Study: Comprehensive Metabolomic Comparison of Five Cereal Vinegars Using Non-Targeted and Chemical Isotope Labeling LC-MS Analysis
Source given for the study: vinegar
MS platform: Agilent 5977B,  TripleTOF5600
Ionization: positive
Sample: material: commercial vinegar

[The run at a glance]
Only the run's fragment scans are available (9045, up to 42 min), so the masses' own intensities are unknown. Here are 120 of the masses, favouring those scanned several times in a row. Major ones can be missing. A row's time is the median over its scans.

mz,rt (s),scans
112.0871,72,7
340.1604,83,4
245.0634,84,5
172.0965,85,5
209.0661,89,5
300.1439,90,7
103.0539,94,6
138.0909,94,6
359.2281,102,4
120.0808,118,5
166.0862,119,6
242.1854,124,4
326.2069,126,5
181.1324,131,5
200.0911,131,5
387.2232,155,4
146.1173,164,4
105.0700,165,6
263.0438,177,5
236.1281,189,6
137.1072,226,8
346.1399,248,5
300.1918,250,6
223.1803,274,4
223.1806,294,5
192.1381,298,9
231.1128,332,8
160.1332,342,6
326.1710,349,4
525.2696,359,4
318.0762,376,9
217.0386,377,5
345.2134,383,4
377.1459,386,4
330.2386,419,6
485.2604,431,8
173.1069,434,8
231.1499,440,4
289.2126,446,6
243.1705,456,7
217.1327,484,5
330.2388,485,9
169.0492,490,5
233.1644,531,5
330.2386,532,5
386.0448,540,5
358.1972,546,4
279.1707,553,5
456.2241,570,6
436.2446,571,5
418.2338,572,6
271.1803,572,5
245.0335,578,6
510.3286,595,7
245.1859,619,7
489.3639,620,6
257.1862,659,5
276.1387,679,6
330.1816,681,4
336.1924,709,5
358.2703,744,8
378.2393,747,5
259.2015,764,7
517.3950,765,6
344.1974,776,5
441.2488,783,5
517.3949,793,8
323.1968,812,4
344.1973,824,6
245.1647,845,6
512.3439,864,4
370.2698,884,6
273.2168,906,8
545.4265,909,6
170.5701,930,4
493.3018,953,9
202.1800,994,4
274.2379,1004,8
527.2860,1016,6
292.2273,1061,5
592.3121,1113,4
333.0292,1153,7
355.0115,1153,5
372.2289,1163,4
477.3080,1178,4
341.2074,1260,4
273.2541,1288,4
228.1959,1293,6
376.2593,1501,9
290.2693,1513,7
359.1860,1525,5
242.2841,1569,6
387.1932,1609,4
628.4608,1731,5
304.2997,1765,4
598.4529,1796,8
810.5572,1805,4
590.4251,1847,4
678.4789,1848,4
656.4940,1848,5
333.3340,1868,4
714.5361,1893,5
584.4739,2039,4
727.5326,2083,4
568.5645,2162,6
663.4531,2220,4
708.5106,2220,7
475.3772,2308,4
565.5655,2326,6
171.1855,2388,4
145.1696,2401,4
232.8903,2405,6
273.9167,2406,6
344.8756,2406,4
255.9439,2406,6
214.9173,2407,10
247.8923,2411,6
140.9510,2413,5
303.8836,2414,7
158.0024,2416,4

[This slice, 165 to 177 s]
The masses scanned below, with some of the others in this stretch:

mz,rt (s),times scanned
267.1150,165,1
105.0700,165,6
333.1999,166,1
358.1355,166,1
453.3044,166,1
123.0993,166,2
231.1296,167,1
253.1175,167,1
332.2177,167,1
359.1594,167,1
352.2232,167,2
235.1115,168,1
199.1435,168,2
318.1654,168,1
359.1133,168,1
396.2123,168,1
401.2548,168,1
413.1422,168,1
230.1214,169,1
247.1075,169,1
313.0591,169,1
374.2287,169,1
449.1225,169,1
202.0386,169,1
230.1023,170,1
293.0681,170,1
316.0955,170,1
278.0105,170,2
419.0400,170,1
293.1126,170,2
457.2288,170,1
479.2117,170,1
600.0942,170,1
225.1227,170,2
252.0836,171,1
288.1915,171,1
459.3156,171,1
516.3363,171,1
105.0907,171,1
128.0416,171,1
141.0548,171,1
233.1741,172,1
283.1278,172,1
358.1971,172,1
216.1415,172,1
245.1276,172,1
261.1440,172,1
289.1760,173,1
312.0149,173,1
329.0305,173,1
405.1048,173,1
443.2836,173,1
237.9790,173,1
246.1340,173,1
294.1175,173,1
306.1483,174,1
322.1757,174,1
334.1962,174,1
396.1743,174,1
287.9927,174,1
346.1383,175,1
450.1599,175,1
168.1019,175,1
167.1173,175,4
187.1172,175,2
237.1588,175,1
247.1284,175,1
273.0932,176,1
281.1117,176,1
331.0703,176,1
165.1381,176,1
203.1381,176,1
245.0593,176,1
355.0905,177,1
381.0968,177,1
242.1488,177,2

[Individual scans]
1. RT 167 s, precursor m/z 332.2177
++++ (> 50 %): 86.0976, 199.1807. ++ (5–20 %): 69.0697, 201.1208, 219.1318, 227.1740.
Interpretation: Ion C15H30N3O5+, likely [M+H]+ of C15H29N3O5; structure open. Confidence 0.98. Likely class: Polypeptides.
Peak assignments:
  m/z 199.1807 C11H23N2O+
  m/z 86.0976 C5H12N+
  m/z 69.0697 C5H9+

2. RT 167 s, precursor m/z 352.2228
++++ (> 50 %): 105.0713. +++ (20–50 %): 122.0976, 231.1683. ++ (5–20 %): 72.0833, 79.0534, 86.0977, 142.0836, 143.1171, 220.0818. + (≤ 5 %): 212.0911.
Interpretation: Fragments with one fitting formula: 122.0976 C8H12N+, 86.0977 C5H12N+.

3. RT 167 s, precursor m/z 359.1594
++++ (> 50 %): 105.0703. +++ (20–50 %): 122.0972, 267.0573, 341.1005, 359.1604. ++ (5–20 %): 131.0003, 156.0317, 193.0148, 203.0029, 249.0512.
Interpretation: Fragments with one fitting formula: 122.0972 C8H12N+, 105.0703 C8H9+.

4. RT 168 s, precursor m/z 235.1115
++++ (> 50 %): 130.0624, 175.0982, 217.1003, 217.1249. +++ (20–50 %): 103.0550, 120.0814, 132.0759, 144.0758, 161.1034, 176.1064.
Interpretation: Fragments with one fitting formula: 103.0550 C8H7+.

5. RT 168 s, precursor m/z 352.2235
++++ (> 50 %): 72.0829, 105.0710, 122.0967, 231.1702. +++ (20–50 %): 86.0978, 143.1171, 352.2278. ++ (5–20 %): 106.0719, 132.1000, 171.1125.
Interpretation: Best ion formula, uncertain: C18H30N3O4+. Confidence 0.51.
Peak assignments:
  m/z 352.2278 C18H30N3O4+ precursor
  m/z 231.1702 C11H23N2O3+
  m/z 171.1125 C8H15N2O2+
  m/z 143.1171 C7H15N2O+
  m/z 122.0967 C8H12N+
  m/z 105.0710 C8H9+

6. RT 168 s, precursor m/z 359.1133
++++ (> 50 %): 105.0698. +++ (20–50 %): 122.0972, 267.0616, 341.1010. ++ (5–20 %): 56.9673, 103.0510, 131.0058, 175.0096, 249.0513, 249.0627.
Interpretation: Fragments with one fitting formula: 122.0972 C8H12N+, 105.0698 C8H9+.

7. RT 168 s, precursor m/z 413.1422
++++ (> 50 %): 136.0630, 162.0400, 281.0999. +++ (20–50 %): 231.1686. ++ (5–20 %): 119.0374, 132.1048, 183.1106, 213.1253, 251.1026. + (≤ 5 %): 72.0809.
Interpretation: Likely N6-Threonylcarbamoyladenosine, CC(O)C(NC(=O)Nc1ncnc2c1ncn2C1OC(CO)C(O)C1O)C(=O)O (C15H20N6O8, [M+H]+). Confidence 0.73. Likely class: Purine nucleosides.
Candidates for C15H20N6O8 [M+H]+, with the chance of each:
  N6-Threonylcarbamoyladenosine, CC(O)C(NC(=O)Nc1ncnc2c1ncn2C1OC(CO)C(O)C1O)C(=O)O, p=73%
  not listed, p=27%
Peak assignments:
  m/z 281.0999 C10H13N6O4+ (piece *n1cnc2c(NC(=O)NC(C(=O)O)C(C)O)ncnc21)
  m/z 213.1253 C10H17N2O3+
  m/z 162.0400 C5H8NO5+
  m/z 119.0374 C7H5NO+•
  m/z 72.0809 C4H10N+

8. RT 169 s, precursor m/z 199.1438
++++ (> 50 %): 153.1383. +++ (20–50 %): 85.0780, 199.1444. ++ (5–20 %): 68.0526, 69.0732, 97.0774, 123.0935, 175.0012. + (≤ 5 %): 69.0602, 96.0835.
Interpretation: Mass differences fit CH2O2 to 153.1383. Fragments with one fitting formula: 153.1383 C9H17N2+, 97.0774 C5H9N2+.

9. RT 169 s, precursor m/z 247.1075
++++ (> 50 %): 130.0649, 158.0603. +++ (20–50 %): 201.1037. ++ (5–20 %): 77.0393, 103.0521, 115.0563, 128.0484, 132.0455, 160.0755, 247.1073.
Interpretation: The ion is C13H15N2O3+. Confidence 1.00. Likely class: Carboxylic acids and derivatives.
Peak assignments:
  m/z 247.1073 C13H15N2O3+ precursor
  m/z 201.1037 C12H13N2O+ loss of CH2O2
  m/z 160.0755 C10H10NO+ loss of C3H5NO2
  m/z 158.0603 C10H8NO+ loss of C3H7NO2
  m/z 132.0455 C8H6NO+
  m/z 130.0649 C9H8N+
  m/z 77.0393 C6H5+

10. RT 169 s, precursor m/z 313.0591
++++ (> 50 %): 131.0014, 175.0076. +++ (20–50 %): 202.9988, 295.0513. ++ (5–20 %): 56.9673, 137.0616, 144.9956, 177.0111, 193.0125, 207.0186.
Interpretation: Tentative formulas, best first: C11H13N4O5S+, score 0.44.

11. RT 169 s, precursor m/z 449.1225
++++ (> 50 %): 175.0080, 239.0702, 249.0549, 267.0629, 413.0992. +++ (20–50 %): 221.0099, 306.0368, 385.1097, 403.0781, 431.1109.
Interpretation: Best ion formula, uncertain: C25H21O8+.

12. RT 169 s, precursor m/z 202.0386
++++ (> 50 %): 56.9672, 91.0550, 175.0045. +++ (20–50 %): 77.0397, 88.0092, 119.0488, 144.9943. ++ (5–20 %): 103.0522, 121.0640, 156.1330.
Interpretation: Not annotated.

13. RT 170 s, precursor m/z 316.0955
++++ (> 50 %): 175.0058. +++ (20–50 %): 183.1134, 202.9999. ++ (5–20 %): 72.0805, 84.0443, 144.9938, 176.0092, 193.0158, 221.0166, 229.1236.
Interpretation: Fragments with one fitting formula: 84.0443 C4H6NO+, 72.0805 C4H10N+.

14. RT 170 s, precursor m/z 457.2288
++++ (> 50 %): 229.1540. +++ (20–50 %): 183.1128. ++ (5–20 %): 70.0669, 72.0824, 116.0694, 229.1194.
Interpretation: The ion is C20H33N4O8+. Confidence 0.95.
Peak assignments:
  m/z 229.1540 C11H21N2O3+
  m/z 229.1194 C10H17N2O4+
  m/z 183.1128 C9H15N2O2+

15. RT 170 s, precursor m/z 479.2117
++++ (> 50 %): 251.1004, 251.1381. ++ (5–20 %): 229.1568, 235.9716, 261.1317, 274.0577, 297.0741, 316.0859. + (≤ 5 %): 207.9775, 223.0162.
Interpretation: The ion is C20H32N4NaO8+. This ion alone may not settle the call. Confidence 0.93.
Peak assignments:
  m/z 274.0577 C10H12NO8+

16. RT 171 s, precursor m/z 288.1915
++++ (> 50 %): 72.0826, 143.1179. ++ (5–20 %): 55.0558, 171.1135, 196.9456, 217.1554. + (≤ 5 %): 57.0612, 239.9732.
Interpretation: The ion is C13H26N3O4+. This scan alone may not settle the call.

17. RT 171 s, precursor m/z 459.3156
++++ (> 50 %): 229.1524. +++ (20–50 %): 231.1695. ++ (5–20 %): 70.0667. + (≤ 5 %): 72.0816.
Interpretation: Best ion formula, uncertain: C22H43N4O6+. The call may need more than this one scan.

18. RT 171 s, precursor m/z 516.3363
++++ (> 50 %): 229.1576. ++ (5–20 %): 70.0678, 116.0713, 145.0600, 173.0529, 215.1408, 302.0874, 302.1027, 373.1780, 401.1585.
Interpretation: Fragments with one fitting formula: 145.0600 C5H9N2O3+, 116.0713 C5H10NO2+.

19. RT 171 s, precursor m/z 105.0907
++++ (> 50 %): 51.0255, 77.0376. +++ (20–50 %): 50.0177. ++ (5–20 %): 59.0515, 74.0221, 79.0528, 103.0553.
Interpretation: Best ion formula, uncertain: C5H13O2+. Much of the strong signal is not assigned to this ion.

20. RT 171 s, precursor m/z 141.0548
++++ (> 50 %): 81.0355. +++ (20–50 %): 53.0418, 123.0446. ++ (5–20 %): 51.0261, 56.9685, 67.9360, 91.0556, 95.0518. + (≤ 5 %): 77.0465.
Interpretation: Best ion formula, uncertain: C7H9O3+. This ion alone may not settle the call. Much of the strong signal is not assigned to this ion.

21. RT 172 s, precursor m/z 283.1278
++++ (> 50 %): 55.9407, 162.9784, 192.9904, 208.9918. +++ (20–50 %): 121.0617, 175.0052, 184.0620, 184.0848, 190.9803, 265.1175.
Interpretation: Best ion formula, uncertain: C11H20N2NaO5+. This ion alone may not settle the call. Much of the strong signal is not assigned to this ion.

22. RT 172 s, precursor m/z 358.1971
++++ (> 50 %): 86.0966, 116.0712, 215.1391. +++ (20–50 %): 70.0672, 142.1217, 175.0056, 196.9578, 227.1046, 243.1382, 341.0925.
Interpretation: Ion C16H28N3O6+, likely [M+H]+ of C16H27N3O6; structure open. Confidence 0.87. Likely class: Polypeptides. This scan alone may not settle the call.
Peak assignments:
  m/z 243.1382 C14H17N3O+•
  m/z 227.1046 C10H15N2O4+
  m/z 215.1391 C10H19N2O3+
  m/z 116.0712 C5H10NO2+
  m/z 86.0966 C5H12N+

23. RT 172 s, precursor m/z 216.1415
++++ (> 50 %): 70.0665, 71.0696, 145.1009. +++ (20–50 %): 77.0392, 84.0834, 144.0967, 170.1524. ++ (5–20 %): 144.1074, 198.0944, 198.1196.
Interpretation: Not annotated.

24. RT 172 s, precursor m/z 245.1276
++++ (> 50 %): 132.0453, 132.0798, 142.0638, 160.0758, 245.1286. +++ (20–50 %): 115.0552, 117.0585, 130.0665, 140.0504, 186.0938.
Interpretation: Ion C14H17N2O2+, likely [M+H]+ of C14H16N2O2; structure open. Confidence 0.78.
Peak assignments:
  m/z 245.1286 C14H17N2O2+ precursor
  m/z 160.0758 C10H10NO+ loss of C4H7NO
  m/z 140.0504 C10H6N+
  m/z 132.0453 C8H6NO+
  m/z 130.0665 C9H8N+
  m/z 117.0585 C8H7N+•
  m/z 115.0552 C9H7+

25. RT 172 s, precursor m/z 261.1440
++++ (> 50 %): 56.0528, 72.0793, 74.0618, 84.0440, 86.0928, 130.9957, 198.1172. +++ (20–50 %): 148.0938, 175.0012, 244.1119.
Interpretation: Ion C11H21N2O5+, likely [M+H]+ of C11H20N2O5; structure open. Much of the strong signal is not assigned to this ion.

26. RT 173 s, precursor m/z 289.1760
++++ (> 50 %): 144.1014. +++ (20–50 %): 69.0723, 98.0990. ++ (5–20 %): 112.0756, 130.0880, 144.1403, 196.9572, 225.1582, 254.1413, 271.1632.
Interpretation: Tentative formulas, best first: C13H25N2O5+, score 0.68. The first would be C13H24N2O5 as [M+H]+. Assuming C13H25N2O5+: fragments: 144.1014 C7H14NO2+, 112.0756 C6H10NO+.

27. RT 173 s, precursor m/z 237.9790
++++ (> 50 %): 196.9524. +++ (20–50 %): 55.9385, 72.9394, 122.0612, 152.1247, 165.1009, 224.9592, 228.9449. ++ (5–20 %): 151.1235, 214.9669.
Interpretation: Unknown.

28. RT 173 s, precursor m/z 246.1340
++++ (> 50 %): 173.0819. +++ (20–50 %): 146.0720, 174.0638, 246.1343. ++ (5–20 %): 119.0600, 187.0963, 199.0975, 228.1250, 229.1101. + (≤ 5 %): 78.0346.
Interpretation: Best ion formula, uncertain: C12H16N5O+. Confidence 0.54.
Peak assignments:
  m/z 246.1343 C12H16N5O+ precursor
  m/z 229.1101 C12H13N4O+ loss of NH3
  m/z 228.1250 C12H14N5+ loss of H2O
  m/z 199.0975 C11H11N4+ loss of CH5NO
  m/z 173.0819 C9H9N4+ loss of C3H7NO
  m/z 146.0720 C8H8N3+
  m/z 119.0600 C7H7N2+
  m/z 78.0346 C5H4N+

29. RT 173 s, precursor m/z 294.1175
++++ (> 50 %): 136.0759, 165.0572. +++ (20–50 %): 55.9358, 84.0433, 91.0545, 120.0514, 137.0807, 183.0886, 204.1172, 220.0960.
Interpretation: Best ion formula, uncertain: C14H17N2O5+. The selected precursor is its M+1 isotope peak. Confidence 0.65.

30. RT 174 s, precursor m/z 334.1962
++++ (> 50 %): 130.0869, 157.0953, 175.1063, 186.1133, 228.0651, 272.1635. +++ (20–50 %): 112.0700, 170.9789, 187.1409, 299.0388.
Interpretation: Unknown.

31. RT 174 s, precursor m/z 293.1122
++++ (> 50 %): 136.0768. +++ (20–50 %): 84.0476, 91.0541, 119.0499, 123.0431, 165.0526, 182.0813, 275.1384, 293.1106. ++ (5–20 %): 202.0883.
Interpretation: Best ion formula, uncertain: C14H17N2O5+. Confidence 0.89. Likely class: Carboxylic acids and derivatives.
Peak assignments:
  m/z 293.1106 C14H17N2O5+ precursor
  m/z 182.0813 C9H12NO3+
  m/z 136.0768 C8H10NO+
  m/z 123.0431 C7H7O2+
  m/z 119.0499 C8H7O+
  m/z 91.0541 C7H7+

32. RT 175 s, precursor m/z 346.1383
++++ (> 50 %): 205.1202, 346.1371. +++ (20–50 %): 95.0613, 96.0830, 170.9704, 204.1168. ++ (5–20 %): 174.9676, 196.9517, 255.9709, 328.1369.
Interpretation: Mass differences fit C2H8NO4P to 205.1202. Fragments with one fitting formula: 95.0613 C5H7N2+.

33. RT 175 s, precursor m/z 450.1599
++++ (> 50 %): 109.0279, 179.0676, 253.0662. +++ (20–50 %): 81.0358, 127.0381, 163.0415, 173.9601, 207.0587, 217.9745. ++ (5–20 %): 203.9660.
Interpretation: The ion is C18H28NO12+.

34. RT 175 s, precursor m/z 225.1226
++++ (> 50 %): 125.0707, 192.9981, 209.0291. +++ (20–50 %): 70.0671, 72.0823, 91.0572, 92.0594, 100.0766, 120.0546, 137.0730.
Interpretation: Best ion formula, uncertain: C11H17N2O3+. Much of the strong signal is not assigned to this ion.

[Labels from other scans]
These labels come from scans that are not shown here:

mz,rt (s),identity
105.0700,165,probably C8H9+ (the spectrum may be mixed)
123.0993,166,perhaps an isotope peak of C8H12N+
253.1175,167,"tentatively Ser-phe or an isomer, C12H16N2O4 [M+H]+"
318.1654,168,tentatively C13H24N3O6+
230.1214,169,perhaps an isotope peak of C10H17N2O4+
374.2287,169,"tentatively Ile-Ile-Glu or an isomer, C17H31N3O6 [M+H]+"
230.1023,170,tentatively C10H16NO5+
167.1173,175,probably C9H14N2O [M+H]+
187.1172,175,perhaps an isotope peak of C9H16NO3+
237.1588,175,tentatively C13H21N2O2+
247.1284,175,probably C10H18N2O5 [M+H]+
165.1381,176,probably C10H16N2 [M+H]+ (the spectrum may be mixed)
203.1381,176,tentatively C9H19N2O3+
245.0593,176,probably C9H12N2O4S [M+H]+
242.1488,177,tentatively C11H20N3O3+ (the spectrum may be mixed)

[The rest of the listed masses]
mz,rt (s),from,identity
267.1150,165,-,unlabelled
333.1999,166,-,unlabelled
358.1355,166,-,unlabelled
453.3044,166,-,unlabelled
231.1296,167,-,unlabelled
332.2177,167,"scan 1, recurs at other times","probably C15H29N3O5 [M+H]+ (perhaps background, or a peak's tail)"
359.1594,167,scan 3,unlabelled
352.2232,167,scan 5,tentatively C18H30N3O4+
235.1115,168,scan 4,unlabelled
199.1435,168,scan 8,unlabelled
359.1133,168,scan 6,unlabelled
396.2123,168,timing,probably [M+Na]+ of the molecule that gives 374.2287 (tentatively Ile-Ile-Glu or an isomer)
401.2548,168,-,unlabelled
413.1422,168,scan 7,"likely N6-Threonylcarbamoyladenosine, C15H20N6O8 [M+H]+"
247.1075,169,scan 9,C13H15N2O3+
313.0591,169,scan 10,unlabelled
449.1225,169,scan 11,tentatively C25H21O8+
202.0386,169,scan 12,unlabelled
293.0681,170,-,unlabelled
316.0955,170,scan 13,unlabelled
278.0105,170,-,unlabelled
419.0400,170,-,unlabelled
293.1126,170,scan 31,tentatively C14H17N2O5+
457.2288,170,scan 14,C20H33N4O8+
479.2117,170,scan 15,probably C20H32N4NaO8+
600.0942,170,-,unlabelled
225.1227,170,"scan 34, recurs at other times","tentatively C11H17N2O3+ (the spectrum may be mixed) (perhaps background, or a peak's tail)"
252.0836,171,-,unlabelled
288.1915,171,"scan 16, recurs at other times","probably C13H26N3O4+ (perhaps background, or a peak's tail)"
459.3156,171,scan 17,tentatively C22H43N4O6+
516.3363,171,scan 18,unlabelled
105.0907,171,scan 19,tentatively C5H13O2+ (the spectrum may be mixed)
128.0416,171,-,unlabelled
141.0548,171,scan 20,tentatively C7H9O3+ (the spectrum may be mixed)
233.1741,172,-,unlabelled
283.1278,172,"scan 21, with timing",probably [M+Na]+ of the molecule that gives 261.1440 (C11H20N2O5)
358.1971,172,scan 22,probably C16H27N3O6 [M+H]+
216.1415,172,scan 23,unlabelled
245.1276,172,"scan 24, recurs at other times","probably C14H16N2O2 [M+H]+ (perhaps background, or a peak's tail)"
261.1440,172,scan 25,probably C11H20N2O5 [M+H]+ (the spectrum may be mixed)
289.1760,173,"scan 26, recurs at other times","unlabelled (perhaps background, or a peak's tail)"
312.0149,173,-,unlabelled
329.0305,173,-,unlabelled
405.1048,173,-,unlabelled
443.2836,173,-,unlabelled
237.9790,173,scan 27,unlabelled
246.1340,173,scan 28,tentatively C12H16N5O+
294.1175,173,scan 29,perhaps an isotope peak of C14H17N2O5+
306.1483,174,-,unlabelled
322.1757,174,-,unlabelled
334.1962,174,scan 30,unlabelled
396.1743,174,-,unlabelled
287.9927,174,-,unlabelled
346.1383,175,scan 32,unlabelled
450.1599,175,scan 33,probably C18H28NO12+
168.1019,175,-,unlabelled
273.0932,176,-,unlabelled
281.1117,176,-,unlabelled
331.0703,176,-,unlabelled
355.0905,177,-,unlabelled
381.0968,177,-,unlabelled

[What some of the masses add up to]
- At 169 s, 2 masses probably come from one molecule, tentatively Ile-Ile-Glu or an isomer (C17H31N3O6): 374.2287 [M+H]+ and 396.2123 [M+Na]+.
- At 172 s, 2 masses probably come from one molecule, C11H20N2O5: 261.1440 [M+H]+ and 283.1278 [M+Na]+.